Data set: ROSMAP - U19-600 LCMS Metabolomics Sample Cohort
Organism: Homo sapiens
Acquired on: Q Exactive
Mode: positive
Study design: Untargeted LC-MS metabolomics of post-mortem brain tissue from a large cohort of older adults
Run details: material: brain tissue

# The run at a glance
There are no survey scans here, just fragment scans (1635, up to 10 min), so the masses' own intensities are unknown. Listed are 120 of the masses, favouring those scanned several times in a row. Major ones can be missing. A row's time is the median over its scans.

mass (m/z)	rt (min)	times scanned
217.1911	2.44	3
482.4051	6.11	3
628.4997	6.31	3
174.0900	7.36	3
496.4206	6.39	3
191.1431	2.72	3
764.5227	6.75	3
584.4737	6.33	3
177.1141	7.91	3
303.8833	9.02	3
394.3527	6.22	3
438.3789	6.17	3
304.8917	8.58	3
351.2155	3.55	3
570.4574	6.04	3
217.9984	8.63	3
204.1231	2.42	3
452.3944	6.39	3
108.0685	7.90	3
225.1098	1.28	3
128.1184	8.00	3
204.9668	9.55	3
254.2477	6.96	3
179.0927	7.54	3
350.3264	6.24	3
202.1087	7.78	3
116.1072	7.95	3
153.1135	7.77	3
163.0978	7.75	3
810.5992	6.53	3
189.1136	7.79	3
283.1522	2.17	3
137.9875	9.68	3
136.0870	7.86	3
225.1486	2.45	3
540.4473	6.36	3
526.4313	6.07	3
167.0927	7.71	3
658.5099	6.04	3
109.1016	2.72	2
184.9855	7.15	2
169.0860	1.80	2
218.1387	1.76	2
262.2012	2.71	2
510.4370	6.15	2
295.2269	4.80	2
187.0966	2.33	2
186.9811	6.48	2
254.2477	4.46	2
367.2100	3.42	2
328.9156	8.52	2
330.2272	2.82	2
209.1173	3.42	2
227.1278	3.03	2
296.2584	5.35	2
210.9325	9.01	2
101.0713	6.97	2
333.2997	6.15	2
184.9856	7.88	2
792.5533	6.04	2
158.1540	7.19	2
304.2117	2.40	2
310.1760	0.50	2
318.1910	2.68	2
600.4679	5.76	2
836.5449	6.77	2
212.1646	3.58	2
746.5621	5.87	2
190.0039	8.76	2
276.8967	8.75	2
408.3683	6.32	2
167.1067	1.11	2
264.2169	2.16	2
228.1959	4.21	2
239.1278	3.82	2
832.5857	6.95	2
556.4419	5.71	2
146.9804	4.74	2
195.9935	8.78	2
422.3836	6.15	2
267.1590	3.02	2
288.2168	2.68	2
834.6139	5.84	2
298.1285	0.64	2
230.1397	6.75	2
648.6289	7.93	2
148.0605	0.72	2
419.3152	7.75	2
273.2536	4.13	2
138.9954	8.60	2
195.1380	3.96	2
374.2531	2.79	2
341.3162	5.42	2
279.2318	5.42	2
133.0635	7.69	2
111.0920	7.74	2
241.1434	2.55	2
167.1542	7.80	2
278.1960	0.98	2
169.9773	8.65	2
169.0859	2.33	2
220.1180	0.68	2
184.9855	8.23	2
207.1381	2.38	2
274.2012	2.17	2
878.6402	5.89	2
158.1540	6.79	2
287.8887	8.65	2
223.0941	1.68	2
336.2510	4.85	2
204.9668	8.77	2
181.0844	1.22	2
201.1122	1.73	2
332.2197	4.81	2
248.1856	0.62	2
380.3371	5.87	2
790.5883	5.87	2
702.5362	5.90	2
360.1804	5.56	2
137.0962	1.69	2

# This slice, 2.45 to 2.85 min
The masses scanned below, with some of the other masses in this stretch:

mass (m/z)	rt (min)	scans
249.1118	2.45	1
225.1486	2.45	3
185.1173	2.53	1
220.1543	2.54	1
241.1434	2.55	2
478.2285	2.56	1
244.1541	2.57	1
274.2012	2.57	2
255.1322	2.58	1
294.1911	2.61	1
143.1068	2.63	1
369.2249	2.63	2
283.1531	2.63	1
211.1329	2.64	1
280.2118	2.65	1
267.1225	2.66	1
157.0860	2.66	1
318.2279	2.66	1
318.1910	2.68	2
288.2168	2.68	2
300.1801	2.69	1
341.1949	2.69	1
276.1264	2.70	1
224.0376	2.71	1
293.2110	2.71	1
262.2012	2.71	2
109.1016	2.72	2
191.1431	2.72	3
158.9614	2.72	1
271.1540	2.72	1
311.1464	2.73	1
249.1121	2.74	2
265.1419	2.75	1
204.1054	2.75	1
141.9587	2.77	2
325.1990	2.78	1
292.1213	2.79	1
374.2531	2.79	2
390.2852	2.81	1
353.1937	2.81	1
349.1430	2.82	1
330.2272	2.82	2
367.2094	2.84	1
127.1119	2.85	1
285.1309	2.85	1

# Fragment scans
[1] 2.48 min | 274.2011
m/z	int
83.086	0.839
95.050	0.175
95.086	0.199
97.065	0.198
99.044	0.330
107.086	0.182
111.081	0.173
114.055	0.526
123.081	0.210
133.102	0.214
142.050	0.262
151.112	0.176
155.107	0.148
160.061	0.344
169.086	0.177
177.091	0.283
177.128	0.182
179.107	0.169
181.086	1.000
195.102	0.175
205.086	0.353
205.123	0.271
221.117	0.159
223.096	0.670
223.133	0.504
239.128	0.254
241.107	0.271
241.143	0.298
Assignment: Ion C14H28NO4+, likely [M+H]+ of C14H27NO4; structure open. This scan alone may not settle the call.
Annotated peaks: m/z 179.107 C11H15O2+ | m/z 177.128 C12H17O+ | m/z 160.061 C6H10NO4+ | m/z 155.107 C9H15O2+ | m/z 142.050 C6H8NO3+ | m/z 133.102 C10H13+ | m/z 123.081 C8H11O+ | m/z 114.055 C5H8NO2+ | m/z 111.081 C7H11O+ | m/z 107.086 C8H11+ | m/z 99.044 C5H7O2+ | m/z 97.065 C6H9O+ | m/z 95.086 C7H11+ | m/z 95.050 C6H7O+ | m/z 83.086 C6H11+

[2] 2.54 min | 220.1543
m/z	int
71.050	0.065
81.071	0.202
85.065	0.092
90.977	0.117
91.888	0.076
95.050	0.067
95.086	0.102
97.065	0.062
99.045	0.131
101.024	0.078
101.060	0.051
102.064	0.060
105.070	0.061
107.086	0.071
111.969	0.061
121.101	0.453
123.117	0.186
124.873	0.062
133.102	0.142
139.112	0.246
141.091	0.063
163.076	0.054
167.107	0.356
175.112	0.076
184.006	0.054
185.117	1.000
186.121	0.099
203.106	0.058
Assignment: Ion C10H22NO4+, likely [M+NH4]+ of C10H18O4; structure open.
Annotated peaks: m/z 185.117 C10H17O3+ (loss of H2O + NH3) | m/z 167.107 C10H15O2+ (loss of 2 H2O + NH3) | m/z 141.091 C8H13O2+ | m/z 139.112 C9H15O+ | m/z 123.117 C9H15+ | m/z 121.101 C9H13+ | m/z 107.086 C8H11+ | m/z 105.070 C8H9+ | m/z 101.060 C5H9O2+ | m/z 101.024 C4H5O3+ | m/z 99.045 C5H7O2+ | m/z 97.065 C6H9O+ | m/z 95.086 C7H11+ | m/z 95.050 C6H7O+ | m/z 85.065 C5H9O+ | m/z 81.071 C6H9+ | m/z 71.050 C4H7O+

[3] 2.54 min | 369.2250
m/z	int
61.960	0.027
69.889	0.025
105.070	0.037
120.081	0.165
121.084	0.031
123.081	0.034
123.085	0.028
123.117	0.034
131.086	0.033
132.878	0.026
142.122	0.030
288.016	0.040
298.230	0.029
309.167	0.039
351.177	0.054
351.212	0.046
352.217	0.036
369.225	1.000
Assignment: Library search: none. No formula scored well. By mass alone: 131.086 C10H11+, 123.117 C9H15+, 123.081 C8H11O+, 120.081 C8H10N+, 105.070 C8H9+.

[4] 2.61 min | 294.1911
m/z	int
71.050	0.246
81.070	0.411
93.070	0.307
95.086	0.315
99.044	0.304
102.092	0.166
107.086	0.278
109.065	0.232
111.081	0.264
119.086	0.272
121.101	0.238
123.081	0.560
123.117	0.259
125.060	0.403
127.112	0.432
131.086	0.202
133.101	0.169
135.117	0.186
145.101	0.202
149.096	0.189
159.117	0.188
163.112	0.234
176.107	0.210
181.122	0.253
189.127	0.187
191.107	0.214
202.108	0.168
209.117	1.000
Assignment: Composition C13H28NO6+; not identified further.
Annotated peaks: m/z 209.117 C12H17O3+ | m/z 191.107 C12H15O2+ | m/z 181.122 C11H17O2+ | m/z 176.107 C11H14NO+ | m/z 163.112 C11H15O+ | m/z 159.117 C12H15+ | m/z 149.096 C10H13O+ | m/z 145.101 C11H13+ | m/z 135.117 C10H15+ | m/z 133.101 C10H13+ | m/z 131.086 C10H11+ | m/z 127.112 C8H15O+ | m/z 125.060 C7H9O2+ | m/z 123.117 C9H15+ | m/z 123.081 C8H11O+ | m/z 121.101 C9H13+ | m/z 119.086 C9H11+ | m/z 111.081 C7H11O+ | m/z 109.065 C7H9O+ | m/z 107.086 C8H11+ | m/z 99.044 C5H7O2+ | m/z 95.086 C7H11+ | m/z 93.070 C7H9+ | m/z 81.070 C6H9+ | m/z 71.050 C4H7O+

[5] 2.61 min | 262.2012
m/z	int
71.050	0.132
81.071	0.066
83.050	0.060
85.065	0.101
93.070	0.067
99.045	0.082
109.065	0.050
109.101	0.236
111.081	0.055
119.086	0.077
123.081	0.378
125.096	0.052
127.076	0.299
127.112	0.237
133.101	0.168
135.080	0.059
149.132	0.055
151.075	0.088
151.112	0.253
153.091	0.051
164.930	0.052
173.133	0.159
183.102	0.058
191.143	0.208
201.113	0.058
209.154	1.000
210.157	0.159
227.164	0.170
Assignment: Ion C13H28NO4+, likely [M+NH4]+ of C13H24O4; structure open.
Annotated peaks: m/z 227.164 C13H23O3+ (loss of H2O + NH3) | m/z 209.154 C13H21O2+ (loss of 2 H2O + NH3) | m/z 191.143 C13H19O+ | m/z 173.133 C13H17+ | m/z 151.112 C10H15O+ | m/z 149.132 C11H17+ | m/z 135.080 C9H11O+ | m/z 133.101 C10H13+ | m/z 127.112 C8H15O+ | m/z 127.076 C7H11O2+ | m/z 125.096 C8H13O+ | m/z 123.081 C8H11O+ | m/z 119.086 C9H11+ | m/z 111.081 C7H11O+ | m/z 109.101 C8H13+ | m/z 109.065 C7H9O+ | m/z 99.045 C5H7O2+ | m/z 93.070 C7H9+ | m/z 85.065 C5H9O+ | m/z 83.050 C5H7O+ | m/z 81.071 C6H9+ | m/z 71.050 C4H7O+

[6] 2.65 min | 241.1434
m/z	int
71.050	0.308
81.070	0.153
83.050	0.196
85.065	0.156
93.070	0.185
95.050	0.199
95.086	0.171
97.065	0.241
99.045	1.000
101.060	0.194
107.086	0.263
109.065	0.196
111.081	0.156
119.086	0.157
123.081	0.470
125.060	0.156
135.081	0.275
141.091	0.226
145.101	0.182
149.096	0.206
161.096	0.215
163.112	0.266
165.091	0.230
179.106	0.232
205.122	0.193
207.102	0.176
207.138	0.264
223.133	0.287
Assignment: Ion C13H21O4+, likely [M+H]+ of C13H20O4; structure open.
Annotated peaks: m/z 223.133 C13H19O3+ (loss of H2O) | m/z 207.102 C12H15O3+ | m/z 205.122 C13H17O2+ (loss of 2 H2O) | m/z 179.106 C11H15O2+ (loss of C2H6O2) | m/z 165.091 C10H13O2+ (loss of C3H8O2) | m/z 163.112 C11H15O+ (loss of C2H6O3) | m/z 161.096 C11H13O+ | m/z 149.096 C10H13O+ (loss of C3H8O3) | m/z 145.101 C11H13+ | m/z 141.091 C8H13O2+ | m/z 135.081 C9H11O+ | m/z 125.060 C7H9O2+ | m/z 123.081 C8H11O+ | m/z 119.086 C9H11+ | m/z 111.081 C7H11O+ | m/z 109.065 C7H9O+ | m/z 107.086 C8H11+ | m/z 101.060 C5H9O2+ | m/z 99.045 C5H7O2+ | m/z 97.065 C6H9O+ | m/z 95.086 C7H11+ | m/z 95.050 C6H7O+ | m/z 93.070 C7H9+ | m/z 85.065 C5H9O+ | m/z 83.050 C5H7O+ | m/z 81.070 C6H9+ | m/z 71.050 C4H7O+

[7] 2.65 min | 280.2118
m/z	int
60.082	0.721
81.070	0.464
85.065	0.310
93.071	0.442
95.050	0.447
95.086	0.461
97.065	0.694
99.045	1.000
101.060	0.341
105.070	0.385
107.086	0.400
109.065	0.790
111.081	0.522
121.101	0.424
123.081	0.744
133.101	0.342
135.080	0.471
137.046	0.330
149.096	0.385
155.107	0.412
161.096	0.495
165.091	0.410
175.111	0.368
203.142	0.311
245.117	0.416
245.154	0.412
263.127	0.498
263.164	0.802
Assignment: Composition C13H30NO5+; not identified further. This ion alone may not settle the call.
Annotated peaks: m/z 149.096 C10H13O+ | m/z 137.046 C4H9O5+ | m/z 135.080 C9H11O+ | m/z 133.101 C10H13+ | m/z 123.081 C8H11O+ | m/z 121.101 C9H13+ | m/z 111.081 C7H11O+ | m/z 109.065 C7H9O+ | m/z 107.086 C8H11+ | m/z 105.070 C8H9+ | m/z 101.060 C5H9O2+ | m/z 99.045 C5H7O2+ | m/z 97.065 C6H9O+ | m/z 95.086 C7H11+ | m/z 95.050 C6H7O+ | m/z 93.071 C7H9+ | m/z 85.065 C5H9O+ | m/z 81.070 C6H9+ | m/z 60.082 C3H10N+

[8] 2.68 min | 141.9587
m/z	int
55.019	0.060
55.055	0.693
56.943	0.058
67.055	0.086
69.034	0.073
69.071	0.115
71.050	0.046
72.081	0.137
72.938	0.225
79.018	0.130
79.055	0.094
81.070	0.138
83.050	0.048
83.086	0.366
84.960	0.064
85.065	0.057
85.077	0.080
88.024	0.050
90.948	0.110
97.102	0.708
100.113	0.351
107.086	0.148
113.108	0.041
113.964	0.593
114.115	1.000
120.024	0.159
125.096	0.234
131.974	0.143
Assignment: Likely iron adduct ion: FeC3H4NO2+. This scan alone may not settle the call.

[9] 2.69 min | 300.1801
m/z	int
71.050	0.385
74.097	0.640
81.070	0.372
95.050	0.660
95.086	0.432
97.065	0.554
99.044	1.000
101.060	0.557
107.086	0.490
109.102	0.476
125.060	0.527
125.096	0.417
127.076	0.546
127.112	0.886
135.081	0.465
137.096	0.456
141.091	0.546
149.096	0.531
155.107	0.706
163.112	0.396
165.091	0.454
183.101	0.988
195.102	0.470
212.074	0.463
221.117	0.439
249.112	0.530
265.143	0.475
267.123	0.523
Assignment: Ion formula probably C15H26NO5+.
Annotated peaks: m/z 265.143 C15H21O4+ (loss of H2O + NH3) | m/z 221.117 C13H17O3+ | m/z 195.102 C11H15O3+ | m/z 183.101 C10H15O3+ | m/z 165.091 C10H13O2+ | m/z 163.112 C11H15O+ | m/z 155.107 C9H15O2+ | m/z 149.096 C10H13O+ | m/z 141.091 C8H13O2+ | m/z 137.096 C9H13O+ | m/z 135.081 C9H11O+ | m/z 127.112 C8H15O+ | m/z 127.076 C7H11O2+ | m/z 125.096 C8H13O+ | m/z 125.060 C7H9O2+ | m/z 109.102 C8H13+ | m/z 107.086 C8H11+ | m/z 101.060 C5H9O2+ | m/z 99.044 C5H7O2+ | m/z 97.065 C6H9O+ | m/z 95.086 C7H11+ | m/z 95.050 C6H7O+ | m/z 81.070 C6H9+ | m/z 71.050 C4H7O+

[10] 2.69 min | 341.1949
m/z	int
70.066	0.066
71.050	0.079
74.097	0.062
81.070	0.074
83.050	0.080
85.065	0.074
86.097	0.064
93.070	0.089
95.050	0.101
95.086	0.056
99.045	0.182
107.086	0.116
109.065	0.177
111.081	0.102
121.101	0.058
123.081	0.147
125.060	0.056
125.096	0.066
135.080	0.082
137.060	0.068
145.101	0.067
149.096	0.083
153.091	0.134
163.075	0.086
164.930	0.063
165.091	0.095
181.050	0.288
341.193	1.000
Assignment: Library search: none. No formula scored well. By mass alone: 153.091 C9H13O2+, 149.096 C10H13O+, 145.101 C11H13+, 125.096 C8H13O+, 125.060 C7H9O2+, 123.081 C8H11O+, 121.101 C9H13+, 111.081 C7H11O+, 109.065 C7H9O+, 107.086 C8H11+, 99.045 C5H7O2+, 95.086 C7H11+, 95.050 C6H7O+, 93.070 C7H9+, 86.097 C5H12N+, 85.065 C5H9O+, 83.050 C5H7O+, 81.070 C6H9+, 74.097 C4H12N+, 71.050 C4H7O+.

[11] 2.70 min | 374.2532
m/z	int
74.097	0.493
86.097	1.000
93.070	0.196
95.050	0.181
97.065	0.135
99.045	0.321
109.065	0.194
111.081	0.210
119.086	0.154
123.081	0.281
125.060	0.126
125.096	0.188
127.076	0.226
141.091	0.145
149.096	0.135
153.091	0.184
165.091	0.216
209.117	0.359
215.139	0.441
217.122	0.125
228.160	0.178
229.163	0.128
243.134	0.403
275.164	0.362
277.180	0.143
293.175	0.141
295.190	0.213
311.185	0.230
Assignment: Ion formula probably C19H36NO6+. This scan alone may not settle the call.
Annotated peaks: m/z 295.190 C17H27O4+ | m/z 293.175 C17H25O4+ | m/z 277.180 C17H25O3+ | m/z 275.164 C17H23O3+ | m/z 228.160 C12H22NO3+ | m/z 165.091 C10H13O2+ | m/z 153.091 C9H13O2+ | m/z 149.096 C10H13O+ | m/z 141.091 C8H13O2+ | m/z 127.076 C7H11O2+ | m/z 125.096 C8H13O+ | m/z 125.060 C7H9O2+ | m/z 123.081 C8H11O+ | m/z 119.086 C9H11+ | m/z 111.081 C7H11O+ | m/z 109.065 C7H9O+ | m/z 99.045 C5H7O2+ | m/z 97.065 C6H9O+ | m/z 95.050 C6H7O+ | m/z 93.070 C7H9+ | m/z 86.097 C5H12N+ | m/z 74.097 C4H12N+

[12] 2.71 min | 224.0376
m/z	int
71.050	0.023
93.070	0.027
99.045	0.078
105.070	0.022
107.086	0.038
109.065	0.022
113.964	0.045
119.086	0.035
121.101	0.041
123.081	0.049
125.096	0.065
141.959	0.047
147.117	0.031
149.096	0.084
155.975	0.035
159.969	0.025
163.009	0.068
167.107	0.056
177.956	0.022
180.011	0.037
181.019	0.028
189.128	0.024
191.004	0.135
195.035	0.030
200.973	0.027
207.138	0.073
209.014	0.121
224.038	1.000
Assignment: Ion C10H10NO3S+, likely [M+H]+ of C10H9NO3S; structure open. This scan alone may not settle the call.
Annotated peaks: m/z 224.038 C10H10NO3S+ (precursor) | m/z 209.014 C9H7NO3S+• | m/z 195.035 C9H9NO2S+• | m/z 191.004 C9H5NO2S+• | m/z 181.019 C8H7NO2S+• | m/z 180.011 C8H6NO2S+ (loss of C2H4O) | m/z 163.009 C8H5NOS+• | m/z 113.964 C3NO2S+ | m/z 109.065 C7H9O+ | m/z 105.070 C8H9+ | m/z 99.045 C5H7O2+ | m/z 93.070 C7H9+ | m/z 71.050 C4H7O+

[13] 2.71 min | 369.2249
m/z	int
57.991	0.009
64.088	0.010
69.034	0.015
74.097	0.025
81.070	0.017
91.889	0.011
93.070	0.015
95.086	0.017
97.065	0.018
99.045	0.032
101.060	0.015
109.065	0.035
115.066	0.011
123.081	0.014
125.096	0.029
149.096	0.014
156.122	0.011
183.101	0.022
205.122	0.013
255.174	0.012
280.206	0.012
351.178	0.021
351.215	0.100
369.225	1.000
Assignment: Ion formula probably C18H34NaO6+.
Annotated peaks: m/z 369.225 C18H34NaO6+ (precursor) | m/z 351.215 C18H32NaO5+ (loss of H2O) | m/z 183.101 C10H15O3+ | m/z 149.096 C10H13O+ | m/z 125.096 C8H13O+ | m/z 123.081 C8H11O+ | m/z 109.065 C7H9O+ | m/z 101.060 C5H9O2+ | m/z 99.045 C5H7O2+ | m/z 97.065 C6H9O+ | m/z 95.086 C7H11+ | m/z 93.070 C7H9+ | m/z 81.070 C6H9+ | m/z 69.034 C4H5O+
Ranked candidates for C18H34O6 [M+Na]+: Sorbitan monolaurate, CCCCCCCCCCCC(=O)OCC(O)C1OCC(O)C1O (36%) | none of these (64%)

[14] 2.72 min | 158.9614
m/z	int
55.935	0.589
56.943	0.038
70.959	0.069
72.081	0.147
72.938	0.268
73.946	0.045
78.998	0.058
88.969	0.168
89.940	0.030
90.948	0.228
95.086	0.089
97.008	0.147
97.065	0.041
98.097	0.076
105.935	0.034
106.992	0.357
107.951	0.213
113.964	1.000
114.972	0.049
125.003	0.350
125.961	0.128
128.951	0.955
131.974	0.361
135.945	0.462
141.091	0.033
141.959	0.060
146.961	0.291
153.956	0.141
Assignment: Likely salt cluster ion.

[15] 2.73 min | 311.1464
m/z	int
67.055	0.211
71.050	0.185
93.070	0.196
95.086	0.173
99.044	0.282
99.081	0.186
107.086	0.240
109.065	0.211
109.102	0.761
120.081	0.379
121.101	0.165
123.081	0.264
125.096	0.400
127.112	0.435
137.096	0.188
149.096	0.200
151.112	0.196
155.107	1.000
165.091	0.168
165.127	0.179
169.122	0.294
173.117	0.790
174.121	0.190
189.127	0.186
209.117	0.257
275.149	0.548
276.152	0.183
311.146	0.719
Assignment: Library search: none. Candidate ion formulas, none certain: C14H24NaO6+ 0.24. By mass alone: 173.117 C9H17O3+, 165.127 C11H17O+, 155.107 C9H15O2+, 151.112 C10H15O+, 149.096 C10H13O+, 137.096 C9H13O+, 127.112 C8H15O+, 125.096 C8H13O+, 123.081 C8H11O+, 121.101 C9H13+, 120.081 C8H10N+, 109.102 C8H13+, 109.065 C7H9O+, 107.086 C8H11+, 99.081 C6H11O+, 99.044 C5H7O2+, 95.086 C7H11+, 93.070 C7H9+.

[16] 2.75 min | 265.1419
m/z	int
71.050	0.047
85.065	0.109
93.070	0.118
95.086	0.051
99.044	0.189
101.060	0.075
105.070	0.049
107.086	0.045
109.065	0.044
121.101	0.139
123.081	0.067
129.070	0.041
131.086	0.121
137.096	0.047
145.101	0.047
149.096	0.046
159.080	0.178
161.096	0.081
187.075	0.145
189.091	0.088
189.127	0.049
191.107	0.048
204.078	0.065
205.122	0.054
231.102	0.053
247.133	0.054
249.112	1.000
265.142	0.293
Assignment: Ion formula probably C13H22NaO4+. This ion alone may not settle the call.

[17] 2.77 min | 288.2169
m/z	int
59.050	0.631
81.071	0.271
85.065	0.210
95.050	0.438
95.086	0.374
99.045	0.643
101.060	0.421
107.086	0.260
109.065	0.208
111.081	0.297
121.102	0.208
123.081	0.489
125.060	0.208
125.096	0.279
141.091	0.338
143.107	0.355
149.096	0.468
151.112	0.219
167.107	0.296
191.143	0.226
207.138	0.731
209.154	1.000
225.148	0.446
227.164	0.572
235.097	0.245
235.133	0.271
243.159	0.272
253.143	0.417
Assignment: Ion formula probably C15H30NO4+.
Annotated peaks: m/z 243.159 C13H23O4+ (loss of C2H7N) | m/z 227.164 C13H23O3+ (loss of C2H7NO) | m/z 225.148 C13H21O3+ | m/z 209.154 C13H21O2+ | m/z 207.138 C13H19O2+ | m/z 191.143 C13H19O+ | m/z 151.112 C10H15O+ | m/z 149.096 C10H13O+ | m/z 143.107 C8H15O2+ | m/z 141.091 C8H13O2+ | m/z 125.096 C8H13O+ | m/z 125.060 C7H9O2+ | m/z 123.081 C8H11O+ | m/z 121.102 C9H13+ | m/z 111.081 C7H11O+ | m/z 109.065 C7H9O+ | m/z 107.086 C8H11+ | m/z 101.060 C5H9O2+ | m/z 99.045 C5H7O2+ | m/z 95.086 C7H11+ | m/z 95.050 C6H7O+ | m/z 85.065 C5H9O+ | m/z 81.071 C6H9+ | m/z 59.050 C3H7O+

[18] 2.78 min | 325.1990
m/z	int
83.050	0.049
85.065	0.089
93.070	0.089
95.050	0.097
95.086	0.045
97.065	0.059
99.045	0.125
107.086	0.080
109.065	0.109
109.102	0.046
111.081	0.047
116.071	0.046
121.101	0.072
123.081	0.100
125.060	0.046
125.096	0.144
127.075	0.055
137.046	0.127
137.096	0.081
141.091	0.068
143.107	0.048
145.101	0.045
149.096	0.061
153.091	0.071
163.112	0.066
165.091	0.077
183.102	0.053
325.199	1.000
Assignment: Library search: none. No formula scored well. By mass alone: 149.096 C10H13O+, 145.101 C11H13+, 143.107 C8H15O2+, 141.091 C8H13O2+, 137.096 C9H13O+, 137.046 C5H5N4O+, 127.075 C7H11O2+, 125.096 C8H13O+, 125.060 C7H9O2+, 123.081 C8H11O+, 121.101 C9H13+, 116.071 C5H10NO2+, 111.081 C7H11O+, 109.102 C8H13+, 109.065 C7H9O+, 107.086 C8H11+, 99.045 C5H7O2+, 97.065 C6H9O+, 95.086 C7H11+, 95.050 C6H7O+, 93.070 C7H9+, 85.065 C5H9O+, 83.050 C5H7O+.

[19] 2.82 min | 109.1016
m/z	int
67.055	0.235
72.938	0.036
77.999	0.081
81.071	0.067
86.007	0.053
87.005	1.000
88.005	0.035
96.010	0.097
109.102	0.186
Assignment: Composition C8H13+; not identified further. This scan alone may not settle the call. Some main peaks are unassigned, so the spectrum may be mixed.

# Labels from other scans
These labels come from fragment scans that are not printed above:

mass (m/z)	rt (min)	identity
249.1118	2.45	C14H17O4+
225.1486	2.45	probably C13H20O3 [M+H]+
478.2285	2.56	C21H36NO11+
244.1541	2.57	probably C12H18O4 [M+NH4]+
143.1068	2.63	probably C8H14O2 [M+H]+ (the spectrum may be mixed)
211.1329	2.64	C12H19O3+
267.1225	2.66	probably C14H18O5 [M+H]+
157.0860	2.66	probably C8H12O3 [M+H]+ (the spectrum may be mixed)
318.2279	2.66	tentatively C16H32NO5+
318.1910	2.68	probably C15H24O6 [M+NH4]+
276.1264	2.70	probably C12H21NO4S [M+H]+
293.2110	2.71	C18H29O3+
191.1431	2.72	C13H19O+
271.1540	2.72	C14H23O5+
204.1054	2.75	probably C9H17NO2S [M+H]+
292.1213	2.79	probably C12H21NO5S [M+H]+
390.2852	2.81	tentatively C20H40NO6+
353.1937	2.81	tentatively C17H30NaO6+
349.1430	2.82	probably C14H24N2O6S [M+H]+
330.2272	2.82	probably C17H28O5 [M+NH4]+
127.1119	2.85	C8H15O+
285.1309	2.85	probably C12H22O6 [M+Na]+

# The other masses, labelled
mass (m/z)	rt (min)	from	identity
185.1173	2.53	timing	probably [M+H-H2O]+ of the molecule that gives 220.1543 (C10H18O4)
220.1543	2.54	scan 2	probably C10H18O4 [M+NH4]+
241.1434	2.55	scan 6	probably C13H20O4 [M+H]+
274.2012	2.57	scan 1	probably C14H27NO4 [M+H]+
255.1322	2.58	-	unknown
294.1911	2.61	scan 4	C13H28NO6+
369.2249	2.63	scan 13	tentatively C18H34NaO6+
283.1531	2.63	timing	probably [M+H-H2O]+ of the molecule that gives 318.1910 (C15H24O6)
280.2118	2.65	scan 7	probably C13H30NO5+
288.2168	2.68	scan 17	tentatively C15H30NO4+
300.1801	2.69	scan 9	tentatively C15H26NO5+
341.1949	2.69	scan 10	unknown
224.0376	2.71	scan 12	probably C10H9NO3S [M+H]+
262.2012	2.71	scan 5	probably C13H24O4 [M+NH4]+
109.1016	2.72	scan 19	probably C8H13+ (the spectrum may be mixed)
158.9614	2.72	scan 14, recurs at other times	probably a salt cluster ion (perhaps background, or a peak's tail)
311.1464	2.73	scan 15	unknown
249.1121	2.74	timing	probably [M+H-H2O]+ of the molecule that gives 267.1225 (C14H18O5)
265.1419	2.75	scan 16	tentatively C13H22NaO4+
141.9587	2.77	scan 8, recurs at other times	probably an iron adduct ion (perhaps background, or a peak's tail)
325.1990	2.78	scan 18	unknown
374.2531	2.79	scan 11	tentatively C19H36NO6+
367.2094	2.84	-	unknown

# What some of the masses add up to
- At 2.54 min, 2 masses probably come from one molecule, C10H18O4: 220.1543 [M+NH4]+ and 185.1173 [M+H-H2O]+.
- At 2.66 min, 2 masses probably come from one molecule, C14H18O5: 267.1225 [M+H]+ and 249.1121 [M+H-H2O]+.
- At 2.68 min, 2 masses probably come from one molecule, C15H24O6: 318.1910 [M+NH4]+ and 283.1531 [M+H-H2O]+.